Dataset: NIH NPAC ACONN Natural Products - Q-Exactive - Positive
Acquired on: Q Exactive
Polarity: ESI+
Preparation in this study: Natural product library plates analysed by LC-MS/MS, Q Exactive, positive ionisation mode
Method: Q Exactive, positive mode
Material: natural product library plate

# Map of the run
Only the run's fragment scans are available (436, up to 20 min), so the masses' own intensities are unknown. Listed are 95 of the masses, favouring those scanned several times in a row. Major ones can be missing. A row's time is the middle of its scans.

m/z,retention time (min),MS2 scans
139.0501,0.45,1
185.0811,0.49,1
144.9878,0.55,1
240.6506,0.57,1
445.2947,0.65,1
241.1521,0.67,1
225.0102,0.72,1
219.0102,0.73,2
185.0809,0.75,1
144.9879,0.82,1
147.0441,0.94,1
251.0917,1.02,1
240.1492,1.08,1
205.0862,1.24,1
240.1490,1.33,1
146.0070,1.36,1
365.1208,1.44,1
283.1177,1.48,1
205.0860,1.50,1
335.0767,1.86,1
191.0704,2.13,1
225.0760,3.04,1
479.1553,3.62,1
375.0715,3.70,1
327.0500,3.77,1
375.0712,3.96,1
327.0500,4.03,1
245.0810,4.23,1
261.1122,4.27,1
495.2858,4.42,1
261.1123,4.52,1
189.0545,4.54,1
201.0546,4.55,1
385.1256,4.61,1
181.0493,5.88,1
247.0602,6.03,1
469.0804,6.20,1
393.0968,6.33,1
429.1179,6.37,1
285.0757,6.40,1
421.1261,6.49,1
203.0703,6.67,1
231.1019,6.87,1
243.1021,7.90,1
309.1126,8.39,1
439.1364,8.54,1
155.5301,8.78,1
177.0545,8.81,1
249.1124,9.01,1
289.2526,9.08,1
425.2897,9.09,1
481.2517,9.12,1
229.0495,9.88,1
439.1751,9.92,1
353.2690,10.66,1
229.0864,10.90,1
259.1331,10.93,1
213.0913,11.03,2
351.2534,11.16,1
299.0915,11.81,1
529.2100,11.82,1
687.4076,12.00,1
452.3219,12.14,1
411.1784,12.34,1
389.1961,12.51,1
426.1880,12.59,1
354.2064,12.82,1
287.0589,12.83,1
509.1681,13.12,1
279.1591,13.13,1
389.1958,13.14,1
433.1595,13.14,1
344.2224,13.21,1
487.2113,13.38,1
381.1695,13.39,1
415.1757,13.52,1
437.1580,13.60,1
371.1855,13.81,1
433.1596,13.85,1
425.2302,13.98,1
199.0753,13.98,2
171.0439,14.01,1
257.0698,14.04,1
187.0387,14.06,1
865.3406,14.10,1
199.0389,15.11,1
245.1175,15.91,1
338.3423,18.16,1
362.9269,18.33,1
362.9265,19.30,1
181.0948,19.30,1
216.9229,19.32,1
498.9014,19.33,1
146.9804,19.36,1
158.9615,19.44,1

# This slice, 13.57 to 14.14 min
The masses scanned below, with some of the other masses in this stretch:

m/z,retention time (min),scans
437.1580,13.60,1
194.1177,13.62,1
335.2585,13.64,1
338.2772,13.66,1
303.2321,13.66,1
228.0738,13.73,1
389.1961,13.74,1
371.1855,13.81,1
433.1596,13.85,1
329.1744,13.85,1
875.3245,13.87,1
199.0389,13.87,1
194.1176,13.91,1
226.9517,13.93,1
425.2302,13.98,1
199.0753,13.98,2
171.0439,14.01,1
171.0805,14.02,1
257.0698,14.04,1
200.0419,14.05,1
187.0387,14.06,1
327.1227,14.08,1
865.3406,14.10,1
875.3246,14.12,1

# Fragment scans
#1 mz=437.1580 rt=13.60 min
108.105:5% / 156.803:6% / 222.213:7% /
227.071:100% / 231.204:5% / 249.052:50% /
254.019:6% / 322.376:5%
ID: Ion formula probably C23H26NaO7+. (p = 0.81).
Chance of each structure for C23H26O7 [M+Na]+: 0.11 CC=C(C)C(=O)OC(C)(C)C1Oc2ccc3ccc(=O)oc3c2C1OC(=O)C(C)C; 0.06 CC=C(C)C(=O)OC1C(OC(=O)C(C)C)c2c(ccc3ccc(=O)oc23)OC1(C)C; 0.04 CC(C)=CC(=O)OC1C(OC(=O)C(C)C)c2c(ccc3ccc(=O)oc23)OC1(C)C; 0.79 other
Fragment ions: 227.071 C14H11O3+; 249.052 C14H10NaO3+

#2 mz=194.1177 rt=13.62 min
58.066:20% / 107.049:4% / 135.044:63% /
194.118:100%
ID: Tentatively (4-carboxyphenyl)methyl-trimethylazanium, C[N+](C)(C)Cc1ccc(C(=O)O)cc1 (C11H16NO2, [M]+). (p = 0.58).
Chance of each structure for C11H16NO2 [M]+: 0.58 (4-carboxyphenyl)methyl-trimethylazanium, C[N+](C)(C)Cc1ccc(C(=O)O)cc1; 0.06 (3-carboxyphenyl)methyl-trimethylazanium, C[N+](C)(C)Cc1cccc(C(=O)O)c1; 0.36 other
Fragment ions: 58.066 C3H8N+; 107.049 C7H7O+ (loss of C4H9NO); 135.044 C8H7O2+ (loss of C3H9N); 194.118 C11H16NO2+ (precursor)

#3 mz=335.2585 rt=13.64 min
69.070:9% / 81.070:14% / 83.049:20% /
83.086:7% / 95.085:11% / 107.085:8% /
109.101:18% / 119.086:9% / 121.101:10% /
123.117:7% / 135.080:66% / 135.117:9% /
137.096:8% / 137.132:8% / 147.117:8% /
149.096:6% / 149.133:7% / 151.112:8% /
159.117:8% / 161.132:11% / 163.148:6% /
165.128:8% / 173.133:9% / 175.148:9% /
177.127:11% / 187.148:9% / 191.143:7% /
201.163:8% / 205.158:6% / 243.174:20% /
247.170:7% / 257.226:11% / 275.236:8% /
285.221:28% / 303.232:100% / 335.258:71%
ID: Level 3: related to the [M+H]+ ion of 5-(1,2,4a,5-tetramethyl-7-oxo-3,4,8,8a-tetrahydro-2H-naphthalen-1-yl)-3-methylpentanoic acid, CC1=CC(=O)CC2C1(C)CCC(C)C2(C)CCC(C)CC(=O)O, with +CH2 (+14.0157 Da). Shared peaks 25, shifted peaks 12. Ion C21H35O3+, neutral C21H34O3. Probably one more CH2 (methylated form or homolog); the site is not known. The link is tentative.
Fragment ions: 69.070 C5H9+; 81.070 C6H9+; 83.049 C5H7O+; 83.086 C6H11+; 95.085 C7H11+; 107.085 C8H11+; 109.101 C8H13+; 119.086 C9H11+; 121.101 C9H13+; 123.117 C9H15+; 135.080 C9H11O+; 135.117 C10H15+; 137.096 C9H13O+; 137.132 C10H17+; 147.117 C11H15+; 149.096 C10H13O+; 149.133 C11H17+; 151.112 C10H15O+; 159.117 C12H15+; 161.132 C12H17+; 163.148 C12H19+; 165.128 C11H17O+; 173.133 C13H17+; 175.148 C13H19+; 177.127 C12H17O+; 187.148 C14H19+; 191.143 C13H19O+; 201.163 C15H21+; 205.158 C14H21O+; 257.226 C19H29+ (loss of C2H6O3); 285.221 C20H29O+; 303.232 C20H31O2+ (loss of CH4O); 335.258 C21H35O3+ (precursor)

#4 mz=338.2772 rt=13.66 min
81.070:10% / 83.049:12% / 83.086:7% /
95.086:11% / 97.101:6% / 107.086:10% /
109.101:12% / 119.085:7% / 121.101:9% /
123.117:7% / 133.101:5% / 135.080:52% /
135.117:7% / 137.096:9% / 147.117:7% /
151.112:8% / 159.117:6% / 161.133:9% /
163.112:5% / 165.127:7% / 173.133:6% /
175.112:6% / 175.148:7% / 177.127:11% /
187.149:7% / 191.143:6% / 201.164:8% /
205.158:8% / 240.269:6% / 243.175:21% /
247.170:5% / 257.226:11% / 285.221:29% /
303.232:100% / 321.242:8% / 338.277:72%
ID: Fragments with one fitting formula: 137.096 C9H13O+, 135.117 C10H15+, 135.080 C9H11O+, 123.117 C9H15+, 121.101 C9H13+, 119.085 C9H11+, 109.101 C8H13+, 107.086 C8H11+, 97.101 C7H13+, 95.086 C7H11+, 83.086 C6H11+, 83.049 C5H7O+, 81.070 C6H9+.

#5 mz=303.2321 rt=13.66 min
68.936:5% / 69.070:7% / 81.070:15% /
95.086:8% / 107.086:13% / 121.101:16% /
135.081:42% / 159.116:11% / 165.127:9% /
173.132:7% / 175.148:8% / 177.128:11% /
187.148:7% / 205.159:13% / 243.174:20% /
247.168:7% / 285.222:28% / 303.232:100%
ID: Composition C20H31O2+; not identified further. (p = 1.00).
Fragment ions: 69.070 C5H9+; 81.070 C6H9+; 95.086 C7H11+; 107.086 C8H11+; 121.101 C9H13+; 135.081 C9H11O+; 159.116 C12H15+; 165.127 C11H17O+; 173.132 C13H17+; 175.148 C13H19+; 177.128 C12H17O+; 187.148 C14H19+; 205.159 C14H21O+ (loss of C6H10O); 243.174 C17H23O+ (loss of C3H8O); 285.222 C20H29O+ (loss of H2O); 303.232 C20H31O2+ (precursor)

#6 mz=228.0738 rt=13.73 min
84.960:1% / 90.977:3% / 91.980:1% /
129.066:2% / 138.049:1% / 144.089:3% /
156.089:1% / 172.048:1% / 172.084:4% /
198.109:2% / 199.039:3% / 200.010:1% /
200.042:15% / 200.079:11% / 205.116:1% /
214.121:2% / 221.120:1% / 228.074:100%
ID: Ion formula probably C14H11O3+. The selected precursor is its M+1 isotope peak.

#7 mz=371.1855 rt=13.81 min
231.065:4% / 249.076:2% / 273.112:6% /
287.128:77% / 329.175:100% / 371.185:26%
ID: Composition C22H27O5+; not identified further. (p = 1.00).
Fragment ions: 273.112 C16H17O4+ (loss of C6H10O); 287.128 C17H19O4+ (loss of C5H8O); 329.175 C20H25O4+ (loss of C2H2O); 371.185 C22H27O5+ (precursor)

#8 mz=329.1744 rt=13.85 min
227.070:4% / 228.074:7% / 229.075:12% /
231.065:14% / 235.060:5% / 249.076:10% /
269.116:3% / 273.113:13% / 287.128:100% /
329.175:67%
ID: Ion C20H25O4+, likely [M+H]+ of C20H24O4; structure open. (p = 0.95).
Fragment ions: 231.065 C13H11O4+ (loss of C7H14); 273.113 C16H17O4+ (loss of C4H8); 287.128 C17H19O4+ (loss of C3H6); 329.175 C20H25O4+ (precursor)

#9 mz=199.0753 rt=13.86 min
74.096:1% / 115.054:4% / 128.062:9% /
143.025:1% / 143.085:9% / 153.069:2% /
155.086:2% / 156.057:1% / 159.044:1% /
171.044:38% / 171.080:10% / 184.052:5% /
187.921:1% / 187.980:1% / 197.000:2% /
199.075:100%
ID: Composition C13H11O2+; not identified further. (p = 0.99).
Fragment ions: 115.054 C9H7+ (loss of C4H4O2); 128.062 C10H8+•; 143.085 C11H11+ (loss of C2O2); 153.069 C12H9+ (loss of CH2O2); 155.086 C12H11+ (loss of CO2); 171.044 C11H7O2+ (loss of C2H4); 171.080 C12H11O+ (loss of CO); 184.052 C12H8O2+•; 199.075 C13H11O2+ (precursor)

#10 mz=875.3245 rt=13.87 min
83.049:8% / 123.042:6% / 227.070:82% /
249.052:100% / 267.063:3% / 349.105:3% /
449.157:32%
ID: Composition C48H52NaO14+; not identified further. (p = 0.99).
Chance of each structure for C24H26O7 [2M+Na]+: 0.11 Archangelicine, CC=C(C)C(=O)OC1c2c(ccc3ccc(=O)oc23)OC1C(C)(C)OC(=O)C(C)=CC; 0.07 3'-Angeloyloxy-4'-senecioyloxy-2',3'-dihydrooroselol, CC=C(C)C(=O)OC1c2c(ccc3ccc(=O)oc23)OC1C(C)(C)OC(=O)C=C(C)C; 0.05 Edulisin II, CC(C)=CC(=O)OC1c2c(ccc3ccc(=O)oc23)OC1C(C)(C)OC(=O)C=C(C)C; 0.77 other
Fragment ions: 83.049 C5H7O+; 123.042 C5H8NaO2+; 227.070 C14H11O3+; 249.052 C14H10NaO3+; 449.157 C24H26NaO7+

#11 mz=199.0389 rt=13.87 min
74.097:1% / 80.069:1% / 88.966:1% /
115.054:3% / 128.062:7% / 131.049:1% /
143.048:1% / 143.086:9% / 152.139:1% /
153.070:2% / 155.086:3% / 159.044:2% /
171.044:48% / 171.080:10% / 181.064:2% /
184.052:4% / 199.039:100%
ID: Ion formula probably C12H7O3+. (p = 0.60).
Chance of each structure for C12H6O3 [M+H]+: 0.07 Naphtho[1,2-b]furan-4,5-dione, O=C1C(=O)c2ccoc2-c2ccccc21; 0.06 dibenzofuran-1,2-dione, O=C1C=Cc2oc3ccccc3c2C1=O; 0.05 benzo[e][1]benzofuran-4,5-dione, O=C1C(=O)c2occc2-c2ccccc21; 0.04 1,8-Naphthalic anhydride, O=C1OC(=O)c2cccc3cccc1c23; 0.03 benzo[f][1]benzofuran-2,3-dione, O=C1Oc2cc3ccccc3cc2C1=O; 0.75 other
Fragment ions: 115.054 C9H7+ (loss of C3O3); 171.044 C11H7O2+ (loss of CO); 199.039 C12H7O3+ (precursor)

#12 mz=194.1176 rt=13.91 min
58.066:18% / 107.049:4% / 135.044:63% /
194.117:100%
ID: Tentatively (4-carboxyphenyl)methyl-trimethylazanium, C[N+](C)(C)Cc1ccc(C(=O)O)cc1 (C11H16NO2, [M]+). (p = 0.58).
Chance of each structure for C11H16NO2 [M]+: 0.58 (4-carboxyphenyl)methyl-trimethylazanium, C[N+](C)(C)Cc1ccc(C(=O)O)cc1; 0.06 (3-carboxyphenyl)methyl-trimethylazanium, C[N+](C)(C)Cc1cccc(C(=O)O)c1; 0.36 other
Fragment ions: 58.066 C3H8N+; 107.049 C7H7O+ (loss of C4H9NO); 135.044 C8H7O2+ (loss of C3H9N); 194.117 C11H16NO2+ (precursor)

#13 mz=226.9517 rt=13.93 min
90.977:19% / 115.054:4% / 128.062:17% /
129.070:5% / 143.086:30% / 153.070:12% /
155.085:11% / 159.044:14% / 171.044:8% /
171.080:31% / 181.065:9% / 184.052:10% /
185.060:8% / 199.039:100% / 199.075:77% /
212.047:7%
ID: Unassigned.

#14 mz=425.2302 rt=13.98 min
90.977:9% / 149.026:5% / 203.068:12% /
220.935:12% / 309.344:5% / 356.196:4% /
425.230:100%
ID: Ion formula probably C24H34NaO5+.

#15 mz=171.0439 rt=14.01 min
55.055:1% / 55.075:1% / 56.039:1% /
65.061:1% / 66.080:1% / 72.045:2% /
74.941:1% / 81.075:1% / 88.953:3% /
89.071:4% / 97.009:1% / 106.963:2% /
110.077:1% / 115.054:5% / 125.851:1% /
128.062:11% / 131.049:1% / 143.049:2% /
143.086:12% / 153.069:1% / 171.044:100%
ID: Losses from the precursor: CO to 143.049. Fragments with one fitting formula: 115.054 C9H7+, 89.071 C3H9N2O+.

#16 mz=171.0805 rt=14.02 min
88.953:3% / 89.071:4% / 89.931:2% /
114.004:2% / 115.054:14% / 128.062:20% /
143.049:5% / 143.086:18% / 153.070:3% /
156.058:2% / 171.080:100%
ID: Composition C12H11O+; not identified further. (p = 1.00).
Fragment ions: 115.054 C9H7+ (loss of C3H4O); 128.062 C10H8+•; 143.049 C10H7O+ (loss of C2H4); 143.086 C11H11+ (loss of CO); 153.070 C12H9+ (loss of H2O); 171.080 C12H11O+ (precursor)

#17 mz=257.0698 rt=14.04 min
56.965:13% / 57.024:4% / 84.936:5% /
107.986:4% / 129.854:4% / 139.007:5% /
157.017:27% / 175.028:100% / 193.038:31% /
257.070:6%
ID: Reads as metal adduct ion. (p = 0.52)

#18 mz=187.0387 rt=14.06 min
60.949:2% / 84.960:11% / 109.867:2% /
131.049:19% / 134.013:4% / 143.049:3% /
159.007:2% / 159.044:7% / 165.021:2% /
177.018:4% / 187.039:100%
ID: Ion formula probably C11H7O3+. This spectrum alone may not be enough to confirm it. (p = 0.66).
Chance of each structure for C11H6O3 [M+H]+: 0.17 angelicin, O=c1ccc2ccc3occc3c2o1; 0.04 Pseudoisopsoralen, O=c1ccc2ccc3ccoc3c2o1; 0.03 pyrano[3,2-b][1]benzofuran-2-one, O=c1ccc2oc3ccccc3c2o1; 0.03 Psoralen, O=c1ccc2cc3ccoc3cc2o1; 0.73 other
Fragment ions: 131.049 C9H7O+ (loss of C2O2); 143.049 C10H7O+ (loss of CO2); 159.044 C10H7O2+ (loss of CO); 187.039 C11H7O3+ (precursor)

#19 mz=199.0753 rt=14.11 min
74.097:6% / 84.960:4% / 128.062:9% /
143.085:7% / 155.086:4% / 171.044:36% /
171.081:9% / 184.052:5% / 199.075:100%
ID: Composition C13H11O2+; not identified further. (p = 0.99).
Fragment ions: 128.062 C10H8+•; 143.085 C11H11+ (loss of C2O2); 155.086 C12H11+ (loss of CO2); 171.044 C11H7O2+ (loss of C2H4); 171.081 C12H11O+ (loss of CO); 184.052 C12H8O2+•; 199.075 C13H11O2+ (precursor)

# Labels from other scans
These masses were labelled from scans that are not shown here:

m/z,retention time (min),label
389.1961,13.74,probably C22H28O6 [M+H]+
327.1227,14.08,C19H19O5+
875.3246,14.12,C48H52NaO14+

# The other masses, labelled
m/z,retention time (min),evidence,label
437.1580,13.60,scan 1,tentatively C23H26NaO7+
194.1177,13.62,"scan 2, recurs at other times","tentatively (4-carboxyphenyl)methyl-trimethylazanium, C11H16NO2 [M]+, usually a lab contaminant (perhaps background, or a peak's tail)"
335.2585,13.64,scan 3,probably C21H34O3 [M+H]+
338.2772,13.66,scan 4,unknown
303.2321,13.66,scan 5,C20H31O2+
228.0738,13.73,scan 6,perhaps an isotope peak of C14H11O3+
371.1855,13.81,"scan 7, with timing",probably [M+H-H2O]+ of the molecule that gives 389.1961 (C22H28O6)
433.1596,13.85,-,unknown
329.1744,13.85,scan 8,probably C20H24O4 [M+H]+
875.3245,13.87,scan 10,C48H52NaO14+
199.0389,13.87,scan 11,tentatively C12H7O3+
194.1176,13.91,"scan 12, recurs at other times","tentatively (4-carboxyphenyl)methyl-trimethylazanium, C11H16NO2 [M]+, usually a lab contaminant (perhaps background, or a peak's tail)"
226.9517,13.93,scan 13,unknown
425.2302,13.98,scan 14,tentatively C24H34NaO5+
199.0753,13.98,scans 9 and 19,C13H11O2+
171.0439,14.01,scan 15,unknown
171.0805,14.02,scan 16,C12H11O+
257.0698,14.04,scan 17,probably a metal adduct ion
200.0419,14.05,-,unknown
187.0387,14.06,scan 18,tentatively C11H7O3+
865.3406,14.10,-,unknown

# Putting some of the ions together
- At 13.74 min, 2 masses probably come from one molecule, C22H28O6: 389.1961 [M+H]+ and 371.1855 [M+H-H2O]+.